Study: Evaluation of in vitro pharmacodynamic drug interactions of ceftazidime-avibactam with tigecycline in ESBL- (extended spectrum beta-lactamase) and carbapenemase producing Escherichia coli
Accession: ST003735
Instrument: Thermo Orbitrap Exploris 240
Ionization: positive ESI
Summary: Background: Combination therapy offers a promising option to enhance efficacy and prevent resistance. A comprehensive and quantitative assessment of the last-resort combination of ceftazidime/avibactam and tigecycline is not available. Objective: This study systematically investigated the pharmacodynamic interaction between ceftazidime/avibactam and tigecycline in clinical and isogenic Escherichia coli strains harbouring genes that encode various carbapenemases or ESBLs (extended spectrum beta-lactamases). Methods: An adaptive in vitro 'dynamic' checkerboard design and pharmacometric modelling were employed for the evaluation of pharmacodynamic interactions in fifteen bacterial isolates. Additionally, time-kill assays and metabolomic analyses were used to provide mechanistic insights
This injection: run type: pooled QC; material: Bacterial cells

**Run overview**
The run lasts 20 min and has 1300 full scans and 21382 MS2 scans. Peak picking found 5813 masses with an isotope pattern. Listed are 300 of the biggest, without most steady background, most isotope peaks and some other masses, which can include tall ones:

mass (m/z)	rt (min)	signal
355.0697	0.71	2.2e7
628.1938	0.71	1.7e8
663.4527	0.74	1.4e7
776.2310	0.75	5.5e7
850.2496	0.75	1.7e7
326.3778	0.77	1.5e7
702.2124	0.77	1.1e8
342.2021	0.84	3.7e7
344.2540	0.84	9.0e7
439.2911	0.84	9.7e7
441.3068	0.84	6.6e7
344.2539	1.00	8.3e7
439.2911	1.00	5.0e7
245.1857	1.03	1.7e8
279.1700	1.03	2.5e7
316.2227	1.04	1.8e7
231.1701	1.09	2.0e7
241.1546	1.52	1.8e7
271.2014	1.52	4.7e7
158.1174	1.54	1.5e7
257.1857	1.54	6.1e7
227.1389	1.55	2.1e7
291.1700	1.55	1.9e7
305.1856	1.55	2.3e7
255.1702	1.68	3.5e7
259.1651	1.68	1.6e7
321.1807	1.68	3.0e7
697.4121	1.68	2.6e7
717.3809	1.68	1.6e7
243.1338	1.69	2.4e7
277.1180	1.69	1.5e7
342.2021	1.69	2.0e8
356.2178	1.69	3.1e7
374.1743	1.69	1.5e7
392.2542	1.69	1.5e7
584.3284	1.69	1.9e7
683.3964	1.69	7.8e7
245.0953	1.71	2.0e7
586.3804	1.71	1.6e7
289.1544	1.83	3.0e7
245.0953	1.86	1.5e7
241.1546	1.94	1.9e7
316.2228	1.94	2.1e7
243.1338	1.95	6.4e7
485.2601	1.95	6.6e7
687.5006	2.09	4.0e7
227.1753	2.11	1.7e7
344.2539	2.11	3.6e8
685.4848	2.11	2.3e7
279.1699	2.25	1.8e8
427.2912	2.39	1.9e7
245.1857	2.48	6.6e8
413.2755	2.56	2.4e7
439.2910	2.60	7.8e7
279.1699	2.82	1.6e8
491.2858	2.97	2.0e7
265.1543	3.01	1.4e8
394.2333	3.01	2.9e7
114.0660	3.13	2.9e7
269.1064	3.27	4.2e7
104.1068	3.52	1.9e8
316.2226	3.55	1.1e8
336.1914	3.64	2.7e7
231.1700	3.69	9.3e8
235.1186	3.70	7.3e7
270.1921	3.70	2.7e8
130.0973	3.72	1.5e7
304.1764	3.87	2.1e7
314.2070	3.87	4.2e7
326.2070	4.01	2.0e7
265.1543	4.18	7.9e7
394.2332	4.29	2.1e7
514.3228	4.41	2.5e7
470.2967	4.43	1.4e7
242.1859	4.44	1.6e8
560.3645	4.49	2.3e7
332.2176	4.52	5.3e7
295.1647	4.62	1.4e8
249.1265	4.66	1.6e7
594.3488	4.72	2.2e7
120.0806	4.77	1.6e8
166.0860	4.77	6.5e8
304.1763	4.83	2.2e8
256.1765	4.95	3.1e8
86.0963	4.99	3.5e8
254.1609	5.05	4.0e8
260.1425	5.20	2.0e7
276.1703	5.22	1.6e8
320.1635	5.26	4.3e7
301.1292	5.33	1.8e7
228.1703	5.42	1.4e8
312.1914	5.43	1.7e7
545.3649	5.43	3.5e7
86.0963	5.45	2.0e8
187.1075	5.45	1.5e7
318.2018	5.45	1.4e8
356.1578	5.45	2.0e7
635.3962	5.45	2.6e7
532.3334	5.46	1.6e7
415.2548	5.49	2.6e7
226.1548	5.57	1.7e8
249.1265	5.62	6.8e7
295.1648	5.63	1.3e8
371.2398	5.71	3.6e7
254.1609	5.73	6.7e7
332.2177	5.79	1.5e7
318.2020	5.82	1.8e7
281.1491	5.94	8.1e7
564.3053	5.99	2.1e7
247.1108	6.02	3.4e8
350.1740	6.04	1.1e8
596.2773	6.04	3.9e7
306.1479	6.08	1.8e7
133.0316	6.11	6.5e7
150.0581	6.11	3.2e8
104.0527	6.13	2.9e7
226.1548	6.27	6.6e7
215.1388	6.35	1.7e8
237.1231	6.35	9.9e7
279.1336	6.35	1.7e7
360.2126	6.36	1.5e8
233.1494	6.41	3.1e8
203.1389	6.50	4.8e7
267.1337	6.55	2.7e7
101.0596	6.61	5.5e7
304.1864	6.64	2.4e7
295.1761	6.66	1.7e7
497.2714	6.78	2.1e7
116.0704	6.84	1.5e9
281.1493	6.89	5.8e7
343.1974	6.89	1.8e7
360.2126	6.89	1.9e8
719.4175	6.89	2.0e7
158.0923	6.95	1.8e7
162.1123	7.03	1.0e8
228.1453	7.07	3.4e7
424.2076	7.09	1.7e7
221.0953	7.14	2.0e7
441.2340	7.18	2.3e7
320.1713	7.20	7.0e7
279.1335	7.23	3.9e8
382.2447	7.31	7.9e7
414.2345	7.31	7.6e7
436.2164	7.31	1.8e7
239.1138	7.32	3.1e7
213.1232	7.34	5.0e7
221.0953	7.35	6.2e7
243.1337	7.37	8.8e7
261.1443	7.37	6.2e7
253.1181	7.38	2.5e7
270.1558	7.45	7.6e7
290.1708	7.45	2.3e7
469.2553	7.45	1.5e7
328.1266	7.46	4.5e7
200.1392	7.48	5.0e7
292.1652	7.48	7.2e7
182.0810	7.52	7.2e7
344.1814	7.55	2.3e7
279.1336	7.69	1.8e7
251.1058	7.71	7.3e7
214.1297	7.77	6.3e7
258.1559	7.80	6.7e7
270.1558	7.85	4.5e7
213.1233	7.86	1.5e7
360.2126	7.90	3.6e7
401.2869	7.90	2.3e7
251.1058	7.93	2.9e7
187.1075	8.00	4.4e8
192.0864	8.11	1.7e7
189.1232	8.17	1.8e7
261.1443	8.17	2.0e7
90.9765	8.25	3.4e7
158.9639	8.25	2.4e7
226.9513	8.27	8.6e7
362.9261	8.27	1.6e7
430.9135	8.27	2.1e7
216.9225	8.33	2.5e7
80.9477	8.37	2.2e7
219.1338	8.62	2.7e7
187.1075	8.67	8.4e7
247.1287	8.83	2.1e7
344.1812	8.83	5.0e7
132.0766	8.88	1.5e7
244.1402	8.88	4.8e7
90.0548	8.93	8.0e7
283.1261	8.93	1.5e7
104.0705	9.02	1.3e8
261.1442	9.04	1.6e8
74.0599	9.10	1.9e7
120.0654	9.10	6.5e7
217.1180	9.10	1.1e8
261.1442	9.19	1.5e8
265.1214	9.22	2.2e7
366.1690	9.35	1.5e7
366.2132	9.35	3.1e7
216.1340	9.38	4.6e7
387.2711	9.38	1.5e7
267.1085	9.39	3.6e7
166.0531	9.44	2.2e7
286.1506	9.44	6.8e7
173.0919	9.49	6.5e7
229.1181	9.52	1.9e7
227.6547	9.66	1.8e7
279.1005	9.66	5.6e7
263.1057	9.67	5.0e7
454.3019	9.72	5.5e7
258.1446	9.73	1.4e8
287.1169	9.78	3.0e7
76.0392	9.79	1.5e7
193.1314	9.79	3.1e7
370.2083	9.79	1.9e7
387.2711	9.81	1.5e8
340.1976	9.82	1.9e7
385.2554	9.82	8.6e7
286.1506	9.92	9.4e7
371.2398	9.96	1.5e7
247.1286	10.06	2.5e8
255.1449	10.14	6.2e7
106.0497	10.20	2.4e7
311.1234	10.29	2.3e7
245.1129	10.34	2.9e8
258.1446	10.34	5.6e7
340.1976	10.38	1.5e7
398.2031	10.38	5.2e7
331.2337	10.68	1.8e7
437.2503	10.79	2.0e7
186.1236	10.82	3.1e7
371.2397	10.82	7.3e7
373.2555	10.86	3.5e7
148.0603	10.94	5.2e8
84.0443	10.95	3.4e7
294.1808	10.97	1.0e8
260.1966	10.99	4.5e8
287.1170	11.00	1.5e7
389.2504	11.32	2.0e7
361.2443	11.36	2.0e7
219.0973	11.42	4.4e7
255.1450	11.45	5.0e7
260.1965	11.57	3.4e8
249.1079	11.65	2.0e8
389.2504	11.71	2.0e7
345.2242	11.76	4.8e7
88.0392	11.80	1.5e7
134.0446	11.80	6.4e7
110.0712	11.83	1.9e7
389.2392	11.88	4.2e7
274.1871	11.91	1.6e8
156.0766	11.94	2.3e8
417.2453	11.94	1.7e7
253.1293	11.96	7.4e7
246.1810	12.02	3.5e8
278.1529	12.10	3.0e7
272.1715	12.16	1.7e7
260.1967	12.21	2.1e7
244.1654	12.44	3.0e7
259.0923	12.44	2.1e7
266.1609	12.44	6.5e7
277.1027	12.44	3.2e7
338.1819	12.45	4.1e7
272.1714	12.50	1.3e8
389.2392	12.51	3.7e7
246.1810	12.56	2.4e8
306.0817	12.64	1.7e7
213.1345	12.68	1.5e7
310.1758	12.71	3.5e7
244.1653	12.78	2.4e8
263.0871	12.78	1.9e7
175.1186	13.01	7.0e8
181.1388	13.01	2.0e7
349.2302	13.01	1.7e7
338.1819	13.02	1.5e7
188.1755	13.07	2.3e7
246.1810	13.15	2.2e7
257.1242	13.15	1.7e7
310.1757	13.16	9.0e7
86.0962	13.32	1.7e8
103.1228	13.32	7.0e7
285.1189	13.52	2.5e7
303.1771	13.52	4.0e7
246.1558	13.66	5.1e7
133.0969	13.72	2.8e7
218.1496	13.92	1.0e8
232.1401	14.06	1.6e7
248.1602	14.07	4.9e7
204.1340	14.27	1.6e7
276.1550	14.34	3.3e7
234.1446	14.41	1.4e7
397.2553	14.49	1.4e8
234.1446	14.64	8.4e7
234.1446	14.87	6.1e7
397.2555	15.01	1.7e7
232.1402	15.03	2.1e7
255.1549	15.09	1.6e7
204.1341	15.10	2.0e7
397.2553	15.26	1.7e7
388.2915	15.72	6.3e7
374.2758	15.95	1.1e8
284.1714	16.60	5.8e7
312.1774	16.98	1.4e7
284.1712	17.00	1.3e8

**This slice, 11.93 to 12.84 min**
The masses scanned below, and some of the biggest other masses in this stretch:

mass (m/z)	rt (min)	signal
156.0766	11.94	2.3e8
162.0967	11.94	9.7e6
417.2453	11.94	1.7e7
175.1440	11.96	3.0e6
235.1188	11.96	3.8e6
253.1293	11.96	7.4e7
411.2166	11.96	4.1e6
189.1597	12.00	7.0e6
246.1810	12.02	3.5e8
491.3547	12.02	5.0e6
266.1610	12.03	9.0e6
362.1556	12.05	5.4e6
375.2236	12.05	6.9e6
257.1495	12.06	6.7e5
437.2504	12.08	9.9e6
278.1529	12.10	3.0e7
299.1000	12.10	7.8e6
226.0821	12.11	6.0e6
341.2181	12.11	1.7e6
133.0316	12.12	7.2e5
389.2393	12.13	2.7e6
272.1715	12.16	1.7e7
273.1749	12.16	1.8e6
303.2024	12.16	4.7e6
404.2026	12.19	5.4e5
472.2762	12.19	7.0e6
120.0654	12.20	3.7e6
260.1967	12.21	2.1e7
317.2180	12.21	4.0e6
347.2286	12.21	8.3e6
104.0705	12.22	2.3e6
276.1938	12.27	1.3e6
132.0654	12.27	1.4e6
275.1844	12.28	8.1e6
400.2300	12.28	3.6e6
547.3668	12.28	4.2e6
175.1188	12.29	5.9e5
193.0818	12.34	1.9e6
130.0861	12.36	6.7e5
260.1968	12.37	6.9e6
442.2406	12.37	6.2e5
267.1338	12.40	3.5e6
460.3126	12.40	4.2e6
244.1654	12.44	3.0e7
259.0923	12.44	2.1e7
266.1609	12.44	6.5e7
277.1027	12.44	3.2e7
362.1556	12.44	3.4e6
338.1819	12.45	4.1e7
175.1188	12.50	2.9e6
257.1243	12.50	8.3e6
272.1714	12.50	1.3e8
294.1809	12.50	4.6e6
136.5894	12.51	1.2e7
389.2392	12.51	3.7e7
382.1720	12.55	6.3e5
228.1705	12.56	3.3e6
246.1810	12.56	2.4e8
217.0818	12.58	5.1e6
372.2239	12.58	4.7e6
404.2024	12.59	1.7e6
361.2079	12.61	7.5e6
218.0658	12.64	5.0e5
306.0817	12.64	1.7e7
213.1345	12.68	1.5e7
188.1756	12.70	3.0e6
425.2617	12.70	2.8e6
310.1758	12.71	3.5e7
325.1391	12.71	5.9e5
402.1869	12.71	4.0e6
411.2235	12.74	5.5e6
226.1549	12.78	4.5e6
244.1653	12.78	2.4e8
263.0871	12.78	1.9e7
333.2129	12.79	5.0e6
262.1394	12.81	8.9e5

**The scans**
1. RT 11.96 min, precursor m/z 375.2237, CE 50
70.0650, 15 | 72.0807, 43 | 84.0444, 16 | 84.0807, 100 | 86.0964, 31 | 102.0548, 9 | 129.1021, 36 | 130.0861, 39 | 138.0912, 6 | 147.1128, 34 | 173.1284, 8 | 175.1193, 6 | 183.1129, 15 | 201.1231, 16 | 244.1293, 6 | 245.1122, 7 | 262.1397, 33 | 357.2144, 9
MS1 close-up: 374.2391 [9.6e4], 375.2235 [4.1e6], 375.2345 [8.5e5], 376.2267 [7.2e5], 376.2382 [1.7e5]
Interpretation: C16H31N4O6+; most likely C16H30N4O6 as [M+H]+. No structure assigned. (p = 0.96).
Structure candidates for C16H30N4O6 [M+H]+, most likely first:
isoleucylaspartyllysine, CCC(C)C(N)C(=O)NC(CC(=O)O)C(=O)NC(CCCCN)C(=O)O (0.24)
leucylaspartyllysine, CC(C)CC(N)C(=O)NC(CC(=O)O)C(=O)NC(CCCCN)C(=O)O (0.07)
other (0.69)
Annotated peaks:
70.0650 = C4H8N+
72.0807 = C4H10N+
84.0444 = C4H6NO+
84.0807 = C5H10N+
86.0964 = C5H12N+
102.0548 = C4H8NO2+
129.1021 = C6H13N2O+
130.0861 = C6H12NO2+
138.0912 = C8H12NO+
147.1128 = C6H15N2O2+
173.1284 = C8H17N2O2+
175.1193 = C6H15N4O2+
183.1129 = C9H15N2O2+
201.1231 = C9H17N2O3+
244.1293 = C10H18N3O4+
245.1122 = C10H17N2O5+
262.1397 = C10H20N3O5+

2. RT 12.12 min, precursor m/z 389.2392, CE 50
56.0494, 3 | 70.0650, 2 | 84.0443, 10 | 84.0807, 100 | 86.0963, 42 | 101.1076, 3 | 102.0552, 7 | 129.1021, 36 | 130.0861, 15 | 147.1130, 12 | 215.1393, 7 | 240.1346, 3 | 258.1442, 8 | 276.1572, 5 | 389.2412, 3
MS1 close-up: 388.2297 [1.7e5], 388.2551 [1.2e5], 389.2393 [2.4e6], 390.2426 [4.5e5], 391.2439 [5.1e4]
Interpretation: Tentatively Lys-Ile-Glu, CCC(C)C(NC(=O)C(N)CCCCN)C(=O)NC(CCC(=O)O)C(=O)O or a related isomer (C17H32N4O6, [M+H]+). (p = 0.51). Likely class: Polypeptides.
Structure candidates for C17H32N4O6 [M+H]+, most likely first:
Lys-Ile-Glu, CCC(C)C(NC(=O)C(N)CCCCN)C(=O)NC(CCC(=O)O)C(=O)O (0.30)
Lys-Leu-Glu, CC(C)CC(NC(=O)C(N)CCCCN)C(=O)NC(CCC(=O)O)C(=O)O (0.11)
other (0.59)
Annotated peaks:
84.0443 = C4H6NO+
84.0807 = C5H10N+
86.0963 = C5H12N+
102.0552 = C4H8NO2+
129.1021 = C6H13N2O+
130.0861 = C6H12NO2+
147.1130 = C6H15N2O2+
215.1393 = C10H19N2O3+
258.1442 = C11H20N3O4+
389.2412 = C17H33N4O6+ (precursor)

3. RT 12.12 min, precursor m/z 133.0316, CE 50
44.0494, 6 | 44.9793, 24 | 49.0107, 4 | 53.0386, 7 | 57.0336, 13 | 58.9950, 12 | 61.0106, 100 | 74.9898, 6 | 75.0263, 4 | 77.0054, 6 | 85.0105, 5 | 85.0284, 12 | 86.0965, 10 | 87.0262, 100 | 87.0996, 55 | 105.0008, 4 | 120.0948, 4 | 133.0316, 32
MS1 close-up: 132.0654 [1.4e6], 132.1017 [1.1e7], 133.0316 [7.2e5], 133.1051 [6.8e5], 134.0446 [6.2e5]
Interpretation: Precursor loses CH2O2 to 87.0262. By mass alone: 85.0284 C4H5O2+, 57.0336 C3H5O+, 53.0386 C4H5+. No formula scored well. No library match. The spectrum may be mixed.

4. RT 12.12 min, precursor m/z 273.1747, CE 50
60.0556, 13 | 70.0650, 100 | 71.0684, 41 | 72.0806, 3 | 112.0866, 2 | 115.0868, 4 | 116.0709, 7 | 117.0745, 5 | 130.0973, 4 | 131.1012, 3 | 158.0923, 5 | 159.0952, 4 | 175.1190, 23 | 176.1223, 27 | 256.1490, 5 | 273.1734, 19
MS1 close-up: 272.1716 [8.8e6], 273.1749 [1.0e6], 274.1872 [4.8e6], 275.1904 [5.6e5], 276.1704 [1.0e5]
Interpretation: C11H22N5O3+; most likely C11H21N5O3 as [M+H]+. No structure assigned. (p = 0.93) Likely class: Carboxylic acids and derivatives. What was isolated is the M+1 isotope of that ion.

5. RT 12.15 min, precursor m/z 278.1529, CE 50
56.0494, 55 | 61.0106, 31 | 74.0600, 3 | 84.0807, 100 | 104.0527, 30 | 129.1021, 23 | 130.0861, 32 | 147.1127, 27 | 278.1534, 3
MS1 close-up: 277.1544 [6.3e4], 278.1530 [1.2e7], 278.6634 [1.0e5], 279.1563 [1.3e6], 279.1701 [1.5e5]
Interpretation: Tentatively methionyllysine, CSCCC(N)C(=O)NC(CCCCN)C(=O)O or a related isomer (C11H23N3O3S, [M+H]+). (p = 0.66). Likely class: Carboxylic acids and derivatives.
Annotated peaks:
56.0494 = C3H6N+
61.0106 = C2H5S+
84.0807 = C5H10N+
104.0527 = C4H10NS+
129.1021 = C6H13N2O+
130.0861 = C6H12NO2+
147.1127 = C6H15N2O2+
278.1534 = C11H24N3O3S+ (precursor)

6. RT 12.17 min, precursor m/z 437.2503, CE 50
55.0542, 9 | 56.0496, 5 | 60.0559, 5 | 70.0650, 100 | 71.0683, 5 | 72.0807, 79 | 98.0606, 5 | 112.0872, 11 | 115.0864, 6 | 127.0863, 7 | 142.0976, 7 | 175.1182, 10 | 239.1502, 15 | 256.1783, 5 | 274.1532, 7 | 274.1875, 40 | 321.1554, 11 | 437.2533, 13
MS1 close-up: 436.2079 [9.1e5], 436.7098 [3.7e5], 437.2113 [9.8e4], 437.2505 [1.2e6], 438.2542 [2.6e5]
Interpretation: Tentatively Val-Arg-Tyr, CC(C)C(N)C(=O)NC(CCCN=C(N)N)C(=O)NC(Cc1ccc(O)cc1)C(=O)O or a related isomer (C20H32N6O5, [M+H]+). (p = 0.52). Likely class: Polypeptides.
Structure candidates for C20H32N6O5 [M+H]+, most likely first:
Val-Arg-Tyr, CC(C)C(N)C(=O)NC(CCCN=C(N)N)C(=O)NC(Cc1ccc(O)cc1)C(=O)O (0.29)
other (0.71)
Annotated peaks:
55.0542 = C4H7+
56.0496 = C3H6N+
70.0650 = C4H8N+
72.0807 = C4H10N+
98.0606 = C5H8NO+
112.0872 = C5H10N3+
115.0864 = C5H11N2O+
127.0863 = C6H11N2O+
142.0976 = C6H12N3O+
175.1182 = C6H15N4O2+
239.1502 = C11H19N4O2+
274.1875 = C11H24N5O3+
321.1554 = C15H21N4O4+
437.2533 = C20H33N6O5+ (precursor)

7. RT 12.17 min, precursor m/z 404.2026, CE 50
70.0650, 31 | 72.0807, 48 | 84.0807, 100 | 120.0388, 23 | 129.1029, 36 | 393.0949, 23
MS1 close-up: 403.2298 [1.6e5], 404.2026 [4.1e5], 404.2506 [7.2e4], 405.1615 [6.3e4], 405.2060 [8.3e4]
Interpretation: By mass alone: 84.0807 C5H10N+, 72.0807 C4H10N+, 70.0650 C4H8N+. Possible markers: 84.0807 (lysine or pipecolate immonium), 70.0650 (proline immonium). No formula scored well. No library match.

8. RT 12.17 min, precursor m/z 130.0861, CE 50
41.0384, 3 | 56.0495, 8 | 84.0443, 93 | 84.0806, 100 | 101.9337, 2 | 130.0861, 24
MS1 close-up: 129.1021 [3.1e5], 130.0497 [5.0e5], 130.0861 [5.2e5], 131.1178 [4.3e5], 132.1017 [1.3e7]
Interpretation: Tentatively Pipecolic acid, O=C(O)C1CCCCN1 (C6H11NO2, [M+H]+). (p = 0.70). Likely class: Carboxylic acids and derivatives.
Structure candidates for C6H11NO2 [M+H]+, most likely first:
Pipecolic acid, O=C(O)C1CCCCN1 (0.70)
other (0.30)
Annotated peaks:
56.0495 = C3H6N+
84.0443 = C4H6NO+
84.0806 = C5H10N+
130.0861 = C6H12NO2+ (precursor)

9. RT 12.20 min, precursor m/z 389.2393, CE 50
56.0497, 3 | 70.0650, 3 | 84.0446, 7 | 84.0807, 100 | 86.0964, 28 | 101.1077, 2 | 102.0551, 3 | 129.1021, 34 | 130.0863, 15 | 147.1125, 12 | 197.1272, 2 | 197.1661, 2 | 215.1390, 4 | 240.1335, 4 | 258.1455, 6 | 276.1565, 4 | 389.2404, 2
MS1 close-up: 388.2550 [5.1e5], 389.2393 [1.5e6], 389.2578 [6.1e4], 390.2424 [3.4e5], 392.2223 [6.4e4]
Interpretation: Tentatively Lys-Ile-Glu, CCC(C)C(NC(=O)C(N)CCCCN)C(=O)NC(CCC(=O)O)C(=O)O or a related isomer (C17H32N4O6, [M+H]+). (p = 0.51). Likely class: Polypeptides.
Structure candidates for C17H32N4O6 [M+H]+, most likely first:
Lys-Ile-Glu, CCC(C)C(NC(=O)C(N)CCCCN)C(=O)NC(CCC(=O)O)C(=O)O (0.30)
Lys-Leu-Glu, CC(C)CC(NC(=O)C(N)CCCCN)C(=O)NC(CCC(=O)O)C(=O)O (0.11)
other (0.59)
Annotated peaks:
84.0446 = C4H6NO+
84.0807 = C5H10N+
86.0964 = C5H12N+
129.1021 = C6H13N2O+
130.0863 = C6H12NO2+
147.1125 = C6H15N2O2+
215.1390 = C10H19N2O3+
258.1455 = C11H20N3O4+
389.2404 = C17H33N4O6+ (precursor)

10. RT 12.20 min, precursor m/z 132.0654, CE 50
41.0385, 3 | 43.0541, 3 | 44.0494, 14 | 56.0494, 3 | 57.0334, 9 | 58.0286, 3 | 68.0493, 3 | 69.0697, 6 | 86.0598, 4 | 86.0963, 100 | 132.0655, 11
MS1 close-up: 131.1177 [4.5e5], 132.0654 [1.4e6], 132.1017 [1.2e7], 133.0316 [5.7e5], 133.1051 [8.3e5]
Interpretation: Ion formula C5H10NO3+; adduct and structure open. Some main peaks are unassigned, so the spectrum may be mixed. The spectrum may be mixed.

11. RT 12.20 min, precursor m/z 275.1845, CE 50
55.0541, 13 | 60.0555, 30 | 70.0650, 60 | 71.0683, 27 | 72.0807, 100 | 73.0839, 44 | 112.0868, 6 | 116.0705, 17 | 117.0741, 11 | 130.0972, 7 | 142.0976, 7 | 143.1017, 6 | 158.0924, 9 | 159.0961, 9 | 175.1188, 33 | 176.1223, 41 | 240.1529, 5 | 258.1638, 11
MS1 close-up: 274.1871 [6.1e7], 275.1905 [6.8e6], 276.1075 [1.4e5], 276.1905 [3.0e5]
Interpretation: By mass alone: 158.0924 C6H12N3O2+, 142.0976 C6H12N3O+, 130.0972 C5H12N3O+, 112.0868 C5H10N3+, 72.0807 C4H10N+, 70.0650 C4H8N+, 55.0541 C4H7+. Possible markers: 70.0650 (proline immonium). No formula scored well. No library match. The spectrum may be mixed.

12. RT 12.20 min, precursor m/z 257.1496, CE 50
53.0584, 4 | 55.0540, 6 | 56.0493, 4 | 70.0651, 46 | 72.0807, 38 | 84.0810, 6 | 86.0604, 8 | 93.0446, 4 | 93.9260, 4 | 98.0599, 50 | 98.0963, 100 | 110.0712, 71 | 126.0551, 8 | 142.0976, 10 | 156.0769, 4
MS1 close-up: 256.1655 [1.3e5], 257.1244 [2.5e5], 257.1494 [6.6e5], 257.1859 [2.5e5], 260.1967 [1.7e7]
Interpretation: C12H21N2O4+; most likely C12H20N2O4 as [M+H]+. No structure assigned. (p = 0.71). Likely class: Carboxylic acids and derivatives.
Structure candidates for C12H20N2O4 [M+H]+, most likely first:
CCC(C)C(NC(=O)CN1CCCC1=O)C(=O)O (0.10)
CC(C)CC(NC(=O)C1CCCN1C=O)C(=O)O (in silico) (0.06)
CCC(C)C(NC(=O)C1CCCN1C=O)C(=O)O (in silico) (0.05)
CC(C)CC(NC(=O)CN1CCCC1=O)C(=O)O (0.03)
other (0.76)
Annotated peaks:
55.0540 = C4H7+
56.0493 = C3H6N+
70.0651 = C4H8N+
72.0807 = C4H10N+
84.0810 = C5H10N+
86.0604 = C4H8NO+
93.0446 = C5H5N2+
98.0599 = C5H8NO+
98.0963 = C6H12N+
126.0551 = C6H8NO2+

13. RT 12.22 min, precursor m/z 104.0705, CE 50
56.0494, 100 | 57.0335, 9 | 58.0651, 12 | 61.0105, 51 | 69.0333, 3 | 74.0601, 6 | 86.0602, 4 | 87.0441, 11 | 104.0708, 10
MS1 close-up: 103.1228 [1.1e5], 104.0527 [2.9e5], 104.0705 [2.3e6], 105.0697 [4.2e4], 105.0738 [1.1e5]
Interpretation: C4H10NO2+; most likely C4H9NO2 as [M+H]+. No structure assigned. (p = 0.86).
Structure candidates for C4H9NO2 [M+H]+, most likely first:
(3-aminooxetan-3-yl)methanol, NC1(CO)COC1 (0.11)
other (0.89)
Annotated peaks:
56.0494 = C3H6N+
57.0335 = C3H5O+
58.0651 = C3H8N+
74.0601 = C3H8NO+
87.0441 = C4H7O2+
104.0708 = C4H10NO2+ (precursor)

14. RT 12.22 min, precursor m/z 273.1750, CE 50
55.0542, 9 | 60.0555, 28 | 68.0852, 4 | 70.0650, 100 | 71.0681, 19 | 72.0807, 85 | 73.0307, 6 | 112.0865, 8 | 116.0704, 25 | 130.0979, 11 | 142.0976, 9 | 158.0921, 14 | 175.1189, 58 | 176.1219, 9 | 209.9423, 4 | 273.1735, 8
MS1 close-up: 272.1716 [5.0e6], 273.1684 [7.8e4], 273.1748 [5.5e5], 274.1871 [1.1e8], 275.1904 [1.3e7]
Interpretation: C11H22N5O3+; most likely C11H21N5O3 as [M+H]+. No structure assigned. What was isolated is the M+1 isotope of that ion. (p = 0.79)

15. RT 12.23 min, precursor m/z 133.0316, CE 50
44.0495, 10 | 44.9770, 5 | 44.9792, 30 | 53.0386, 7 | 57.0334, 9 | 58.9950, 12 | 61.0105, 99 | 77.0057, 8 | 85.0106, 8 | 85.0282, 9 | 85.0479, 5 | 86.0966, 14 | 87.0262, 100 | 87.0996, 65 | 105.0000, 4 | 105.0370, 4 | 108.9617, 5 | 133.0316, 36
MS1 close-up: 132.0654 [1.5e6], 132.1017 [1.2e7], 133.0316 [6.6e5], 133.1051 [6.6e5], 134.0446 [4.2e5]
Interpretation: Precursor loses CH2O2 to 87.0262. By mass alone: 85.0282 C4H5O2+, 57.0334 C3H5O+, 53.0386 C4H5+. No formula scored well. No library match. The spectrum may be mixed.

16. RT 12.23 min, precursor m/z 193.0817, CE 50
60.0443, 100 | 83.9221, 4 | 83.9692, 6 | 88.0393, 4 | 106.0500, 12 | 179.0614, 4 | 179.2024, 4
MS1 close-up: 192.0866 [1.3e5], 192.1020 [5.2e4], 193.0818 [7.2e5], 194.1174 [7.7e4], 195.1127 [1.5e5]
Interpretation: Tentatively H-ser-ser-oh, NC(CO)C(=O)NC(CO)C(=O)O or a related isomer (C6H12N2O5, [M+H]+). (p = 0.65). Likely class: Carboxylic acids and derivatives.
Annotated peaks:
60.0443 = C2H6NO+
88.0393 = C3H6NO2+
106.0500 = C3H8NO3+

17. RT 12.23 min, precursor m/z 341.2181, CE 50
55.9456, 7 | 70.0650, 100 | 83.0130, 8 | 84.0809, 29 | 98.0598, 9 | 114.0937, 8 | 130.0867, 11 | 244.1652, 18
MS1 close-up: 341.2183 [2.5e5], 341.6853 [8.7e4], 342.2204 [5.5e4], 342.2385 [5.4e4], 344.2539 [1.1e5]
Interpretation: Tentatively prolylprolyllysine, NCCCCC(NC(=O)C1CCCN1C(=O)C1CCCN1)C(=O)O or a related isomer (C16H28N4O4, [M+H]+). (p = 0.66).
Structure candidates for C16H28N4O4 [M+H]+, most likely first:
prolylprolyllysine, NCCCCC(NC(=O)C1CCCN1C(=O)C1CCCN1)C(=O)O (0.13)
other (0.87)
Annotated peaks:
70.0650 = C4H8N+
83.0130 = C4H3O2+
84.0809 = C5H10N+
98.0598 = C5H8NO+
130.0867 = C6H12NO2+
244.1652 = C11H22N3O3+

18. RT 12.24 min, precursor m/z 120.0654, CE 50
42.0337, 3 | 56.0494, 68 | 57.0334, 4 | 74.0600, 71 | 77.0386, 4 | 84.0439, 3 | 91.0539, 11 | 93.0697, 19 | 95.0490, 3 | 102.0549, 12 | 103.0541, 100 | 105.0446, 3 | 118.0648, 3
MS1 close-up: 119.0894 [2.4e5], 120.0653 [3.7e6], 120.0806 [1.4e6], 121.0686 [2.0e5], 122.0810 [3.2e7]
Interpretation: Ion formula C4H10NO3+; adduct and structure open. (p = 1.00). Likely class: Carboxylic acids and derivatives.
Annotated peaks:
56.0494 = C3H6N+
74.0600 = C3H8NO+
102.0549 = C4H8NO2+

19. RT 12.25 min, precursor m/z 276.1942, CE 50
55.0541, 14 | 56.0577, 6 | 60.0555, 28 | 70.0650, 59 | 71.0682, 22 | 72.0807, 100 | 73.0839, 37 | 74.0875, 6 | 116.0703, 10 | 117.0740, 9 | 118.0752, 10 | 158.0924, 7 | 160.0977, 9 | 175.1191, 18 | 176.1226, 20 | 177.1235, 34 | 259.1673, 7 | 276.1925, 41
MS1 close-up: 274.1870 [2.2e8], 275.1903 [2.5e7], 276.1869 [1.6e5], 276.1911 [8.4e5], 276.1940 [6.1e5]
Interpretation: By mass alone: 116.0703 C5H10NO2+, 72.0807 C4H10N+, 70.0650 C4H8N+, 55.0541 C4H7+. Possible markers: 70.0650 (proline immonium). No formula scored well. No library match. The spectrum may be mixed.

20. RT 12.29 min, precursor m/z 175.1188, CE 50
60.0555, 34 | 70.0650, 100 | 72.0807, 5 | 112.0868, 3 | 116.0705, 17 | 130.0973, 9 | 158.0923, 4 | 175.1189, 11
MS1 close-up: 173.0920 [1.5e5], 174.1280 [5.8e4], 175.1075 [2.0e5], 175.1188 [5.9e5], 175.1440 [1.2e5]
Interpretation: [M+H]+, C6H14N4O2, N=C(N)NCCCC(N)C(=O)O, Arginine [level 2]. Belongs to Organic acids and derivatives / Carboxylic acids and derivatives.
Annotated peaks:
70.0650 = C4H8N+
72.0807 = C4H10N+
112.0868 = C5H10N3+
116.0705 = C5H10NO2+
130.0973 = C5H12N3O+
158.0923 = C6H12N3O2+
175.1189 = C6H15N4O2+ (precursor)

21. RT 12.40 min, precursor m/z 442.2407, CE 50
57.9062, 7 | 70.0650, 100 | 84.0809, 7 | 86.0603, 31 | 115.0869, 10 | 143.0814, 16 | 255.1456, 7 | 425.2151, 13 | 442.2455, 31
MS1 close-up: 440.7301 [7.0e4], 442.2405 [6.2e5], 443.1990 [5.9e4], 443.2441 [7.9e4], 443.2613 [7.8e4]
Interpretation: Ion formula C18H32N7O6+; adduct and structure open. (p = 1.00). Likely class: Polypeptides.
Annotated peaks:
70.0650 = C4H8N+
84.0809 = C5H10N+
86.0603 = C4H8NO+
115.0869 = C5H11N2O+
143.0814 = C6H11N2O2+
255.1456 = C11H19N4O3+
425.2151 = C18H29N6O6+
442.2455 = C18H32N7O6+ (precursor)

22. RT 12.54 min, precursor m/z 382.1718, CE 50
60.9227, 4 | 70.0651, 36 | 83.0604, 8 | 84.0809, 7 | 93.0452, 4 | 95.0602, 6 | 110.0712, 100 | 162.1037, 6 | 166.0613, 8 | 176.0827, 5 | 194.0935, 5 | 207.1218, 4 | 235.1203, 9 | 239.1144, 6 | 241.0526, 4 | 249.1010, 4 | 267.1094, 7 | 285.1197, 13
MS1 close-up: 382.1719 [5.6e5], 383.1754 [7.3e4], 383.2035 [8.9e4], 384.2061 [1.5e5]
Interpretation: Ion formula C16H24N5O6+; adduct and structure open. (p = 1.00). Likely class: Polypeptides.
Annotated peaks:
70.0651 = C4H8N+
83.0604 = C4H7N2+
84.0809 = C5H10N+
95.0602 = C5H7N2+
110.0712 = C5H8N3+
166.0613 = C7H8N3O2+
239.1144 = C10H15N4O3+
267.1094 = C11H15N4O4+
285.1197 = C11H17N4O5+

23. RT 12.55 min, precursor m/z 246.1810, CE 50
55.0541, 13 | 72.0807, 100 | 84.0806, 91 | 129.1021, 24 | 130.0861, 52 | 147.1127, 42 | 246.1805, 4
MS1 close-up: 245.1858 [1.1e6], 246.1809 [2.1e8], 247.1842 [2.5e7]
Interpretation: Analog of isoleucyl-lysine (CCC(C)C(N)C(=O)NC(CCCCN)C(=O)O); mass difference -14.0157, -CH2. (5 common, 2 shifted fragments) That gives C11H23N3O3 ([M+H]+). The scaffold is a hypothesis.
Annotated peaks:
55.0541 = C4H7+
72.0807 = C4H10N+
84.0806 = C5H10N+
129.1021 = C6H13N2O+
130.0861 = C6H12NO2+
147.1127 = C6H15N2O2+
246.1805 = C11H24N3O3+ (precursor)

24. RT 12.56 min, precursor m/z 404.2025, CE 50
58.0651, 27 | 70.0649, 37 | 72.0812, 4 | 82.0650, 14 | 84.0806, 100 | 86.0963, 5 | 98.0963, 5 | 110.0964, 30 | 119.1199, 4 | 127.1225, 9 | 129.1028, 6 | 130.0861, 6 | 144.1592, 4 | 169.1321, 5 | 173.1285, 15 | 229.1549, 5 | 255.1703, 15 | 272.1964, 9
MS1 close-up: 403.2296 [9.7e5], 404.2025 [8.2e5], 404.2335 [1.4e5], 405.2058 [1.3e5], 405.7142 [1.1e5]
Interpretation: Formula only (level 4): C17H29N3O8, [M+H]+.
Annotated peaks:
58.0651 = C3H8N+
70.0649 = C4H8N+
72.0812 = C4H10N+
82.0650 = C5H8N+
84.0806 = C5H10N+
86.0963 = C5H12N+
98.0963 = C6H12N+
110.0964 = C7H12N+
127.1225 = C7H15N2+
129.1028 = C6H13N2O+
130.0861 = C6H12NO2+
173.1285 = C8H17N2O2+
229.1549 = C11H21N2O3+
255.1703 = C13H23N2O3+
272.1964 = C13H26N3O3+

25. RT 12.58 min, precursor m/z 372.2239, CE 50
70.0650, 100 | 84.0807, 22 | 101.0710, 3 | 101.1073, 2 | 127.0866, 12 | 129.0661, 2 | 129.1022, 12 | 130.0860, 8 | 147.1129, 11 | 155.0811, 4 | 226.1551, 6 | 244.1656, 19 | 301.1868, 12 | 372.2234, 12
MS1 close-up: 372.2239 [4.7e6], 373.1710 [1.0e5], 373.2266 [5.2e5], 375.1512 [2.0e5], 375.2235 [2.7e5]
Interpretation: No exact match. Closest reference: alanylprolyllysine, CC(N)C(=O)N1CCCC1C(=O)NC(CCCCN)C(=O)O ([M+H]+ 315.2027), shifted by +57.0215 (+C2H3NO). 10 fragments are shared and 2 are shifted. That gives C16H29N5O5 ([M+H]+). The scaffold is a hypothesis.
Annotated peaks:
70.0650 = C4H8N+
84.0807 = C5H10N+
101.1073 = C5H13N2+
127.0866 = C6H11N2O+
129.1022 = C6H13N2O+
130.0860 = C6H12NO2+
147.1129 = C6H15N2O2+
155.0811 = C7H11N2O2+
226.1551 = C11H20N3O2+
244.1656 = C11H22N3O3+
301.1868 = C13H25N4O4+
372.2234 = C16H30N5O5+ (precursor)

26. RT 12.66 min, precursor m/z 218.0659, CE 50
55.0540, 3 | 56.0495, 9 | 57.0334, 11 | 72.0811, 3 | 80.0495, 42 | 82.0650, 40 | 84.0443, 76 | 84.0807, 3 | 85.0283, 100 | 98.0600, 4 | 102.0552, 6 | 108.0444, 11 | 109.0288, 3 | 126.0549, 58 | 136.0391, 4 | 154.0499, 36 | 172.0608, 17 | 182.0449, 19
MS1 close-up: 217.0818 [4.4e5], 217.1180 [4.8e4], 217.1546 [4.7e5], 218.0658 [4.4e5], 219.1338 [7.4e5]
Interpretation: Ion formula C8H12NO6+; adduct and structure open. (p = 1.00). Likely class: Carboxylic acids and derivatives.
Annotated peaks:
56.0495 = C3H6N+
57.0334 = C3H5O+
80.0495 = C5H6N+
82.0650 = C5H8N+
84.0443 = C4H6NO+
85.0283 = C4H5O2+
102.0552 = C4H8NO2+
108.0444 = C6H6NO+
126.0549 = C6H8NO2+
136.0391 = C7H6NO2+
154.0499 = C7H8NO3+
172.0608 = C7H10NO4+
182.0449 = C8H8NO4+

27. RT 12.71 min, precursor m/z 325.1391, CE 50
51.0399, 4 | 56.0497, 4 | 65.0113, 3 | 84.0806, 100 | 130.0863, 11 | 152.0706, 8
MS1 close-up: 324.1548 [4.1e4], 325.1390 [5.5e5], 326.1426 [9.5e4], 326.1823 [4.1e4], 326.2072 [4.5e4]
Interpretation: Tentative composition C15H21N2O6+. (p = 0.68).
Annotated peaks:
56.0497 = C3H6N+
84.0806 = C5H10N+
130.0863 = C6H12NO2+
152.0706 = C8H10NO2+

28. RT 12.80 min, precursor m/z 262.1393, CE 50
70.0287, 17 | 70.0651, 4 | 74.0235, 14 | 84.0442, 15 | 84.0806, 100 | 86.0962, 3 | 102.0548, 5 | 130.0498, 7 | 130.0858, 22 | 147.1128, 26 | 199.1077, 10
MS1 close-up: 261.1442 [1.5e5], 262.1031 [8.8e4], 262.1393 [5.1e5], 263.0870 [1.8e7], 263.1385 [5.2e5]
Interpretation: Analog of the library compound (NC(CCCCNC(=O)CCC(N)C(=O)O)C(=O)O); mass difference -14.0157, -CH2. (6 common, 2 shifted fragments) So [M+H]+ of C10H19N3O5. The scaffold is a hypothesis.
Annotated peaks:
70.0287 = C3H4NO+
70.0651 = C4H8N+
84.0442 = C4H6NO+
84.0806 = C5H10N+
102.0548 = C4H8NO2+
130.0498 = C5H8NO3+
130.0858 = C6H12NO2+
147.1128 = C6H15N2O2+
199.1077 = C9H15N2O3+

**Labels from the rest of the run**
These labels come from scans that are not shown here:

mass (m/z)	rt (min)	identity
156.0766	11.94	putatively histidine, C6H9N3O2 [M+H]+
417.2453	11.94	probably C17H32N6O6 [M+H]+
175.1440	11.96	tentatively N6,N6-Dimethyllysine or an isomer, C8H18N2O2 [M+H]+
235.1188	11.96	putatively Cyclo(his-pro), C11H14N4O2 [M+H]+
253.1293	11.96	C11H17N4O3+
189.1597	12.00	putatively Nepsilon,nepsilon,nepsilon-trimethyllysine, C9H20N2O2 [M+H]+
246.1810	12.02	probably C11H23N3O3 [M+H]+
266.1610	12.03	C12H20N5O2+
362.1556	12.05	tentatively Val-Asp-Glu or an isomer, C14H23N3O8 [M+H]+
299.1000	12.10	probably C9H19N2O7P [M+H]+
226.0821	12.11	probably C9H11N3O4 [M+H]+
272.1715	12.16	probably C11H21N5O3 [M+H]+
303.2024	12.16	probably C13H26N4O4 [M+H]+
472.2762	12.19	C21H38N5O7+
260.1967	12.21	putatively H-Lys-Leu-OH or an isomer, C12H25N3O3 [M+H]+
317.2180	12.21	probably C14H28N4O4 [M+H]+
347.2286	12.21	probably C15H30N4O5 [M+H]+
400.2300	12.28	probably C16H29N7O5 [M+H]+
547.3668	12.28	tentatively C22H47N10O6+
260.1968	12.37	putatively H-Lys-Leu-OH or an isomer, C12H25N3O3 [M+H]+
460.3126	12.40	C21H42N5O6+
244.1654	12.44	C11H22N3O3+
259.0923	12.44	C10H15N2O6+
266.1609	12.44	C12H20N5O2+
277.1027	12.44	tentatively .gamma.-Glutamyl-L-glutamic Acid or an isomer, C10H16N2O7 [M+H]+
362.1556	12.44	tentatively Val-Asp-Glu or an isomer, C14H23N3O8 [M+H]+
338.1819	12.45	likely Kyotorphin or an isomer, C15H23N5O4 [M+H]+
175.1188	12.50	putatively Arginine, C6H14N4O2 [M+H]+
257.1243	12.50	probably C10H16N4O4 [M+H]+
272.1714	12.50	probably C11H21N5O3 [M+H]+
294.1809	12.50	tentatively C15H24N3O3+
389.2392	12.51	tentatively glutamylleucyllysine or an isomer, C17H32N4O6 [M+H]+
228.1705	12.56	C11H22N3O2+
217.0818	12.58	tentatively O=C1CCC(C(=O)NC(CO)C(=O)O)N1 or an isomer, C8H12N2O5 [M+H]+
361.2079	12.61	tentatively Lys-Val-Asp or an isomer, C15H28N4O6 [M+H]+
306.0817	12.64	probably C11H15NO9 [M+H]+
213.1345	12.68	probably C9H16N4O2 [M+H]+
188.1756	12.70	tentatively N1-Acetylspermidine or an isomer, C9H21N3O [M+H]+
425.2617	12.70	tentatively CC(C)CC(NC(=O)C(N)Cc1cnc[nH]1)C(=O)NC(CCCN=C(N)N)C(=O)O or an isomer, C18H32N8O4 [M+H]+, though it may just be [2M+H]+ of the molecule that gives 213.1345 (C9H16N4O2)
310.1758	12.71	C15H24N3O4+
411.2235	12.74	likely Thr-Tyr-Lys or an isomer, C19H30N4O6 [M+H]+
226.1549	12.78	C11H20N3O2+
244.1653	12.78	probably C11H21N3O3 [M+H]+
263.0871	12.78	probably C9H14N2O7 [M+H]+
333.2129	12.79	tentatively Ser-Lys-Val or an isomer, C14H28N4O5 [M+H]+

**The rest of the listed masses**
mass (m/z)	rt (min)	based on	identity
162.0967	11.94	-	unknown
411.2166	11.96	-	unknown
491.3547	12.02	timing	probably [2M+H]+ of the molecule that gives 246.1810 (C11H23N3O3)
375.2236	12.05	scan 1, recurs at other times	probably C16H30N4O6 [M+H]+ (perhaps background, or a peak's tail)
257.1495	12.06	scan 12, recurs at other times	probably C12H20N2O4 [M+H]+ (perhaps background, or a peak's tail)
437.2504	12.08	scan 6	tentatively Val-Arg-Tyr or an isomer, C20H32N6O5 [M+H]+
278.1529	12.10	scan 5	tentatively methionyllysine or an isomer, C11H23N3O3S [M+H]+
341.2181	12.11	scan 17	tentatively prolylprolyllysine or an isomer, C16H28N4O4 [M+H]+
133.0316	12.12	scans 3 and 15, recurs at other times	unknown (perhaps background, or a peak's tail)
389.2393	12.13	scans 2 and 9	tentatively Lys-Ile-Glu or an isomer, C17H32N4O6 [M+H]+
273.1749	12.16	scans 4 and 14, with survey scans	probably an isotope peak of 272.1715
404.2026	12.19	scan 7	unknown
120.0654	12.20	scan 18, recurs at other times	C4H10NO3+ (perhaps background, or a peak's tail)
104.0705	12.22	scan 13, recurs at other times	probably C4H9NO2 [M+H]+ (perhaps background, or a peak's tail)
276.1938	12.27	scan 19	unknown
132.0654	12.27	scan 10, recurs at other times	probably C5H10NO3+ (the spectrum may be mixed) (perhaps background, or a peak's tail)
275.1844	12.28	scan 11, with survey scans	probably an isotope peak of 274.1870
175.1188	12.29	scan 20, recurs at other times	putatively Arginine, C6H14N4O2 [M+H]+ (perhaps background, or a peak's tail)
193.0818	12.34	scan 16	tentatively H-ser-ser-oh or an isomer, C6H12N2O5 [M+H]+
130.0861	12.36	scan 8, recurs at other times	tentatively Pipecolic acid, C6H11NO2 [M+H]+ (perhaps background, or a peak's tail)
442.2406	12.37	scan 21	C18H32N7O6+
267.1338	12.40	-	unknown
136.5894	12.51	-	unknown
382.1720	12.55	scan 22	C16H24N5O6+
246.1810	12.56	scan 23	probably C11H23N3O3 [M+H]+
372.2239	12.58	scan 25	probably C16H29N5O5 [M+H]+
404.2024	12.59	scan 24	probably C17H29N3O8 [M+H]+
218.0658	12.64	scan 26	C8H12NO6+
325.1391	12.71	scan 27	tentatively C15H21N2O6+
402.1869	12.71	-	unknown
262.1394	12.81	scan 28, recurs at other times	probably C10H19N3O5 [M+H]+ (perhaps background, or a peak's tail)

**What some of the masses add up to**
- At 12.02 min, 2 masses probably come from one molecule, C11H23N3O3: 246.1810 [M+H]+ and 491.3547 [2M+H]+.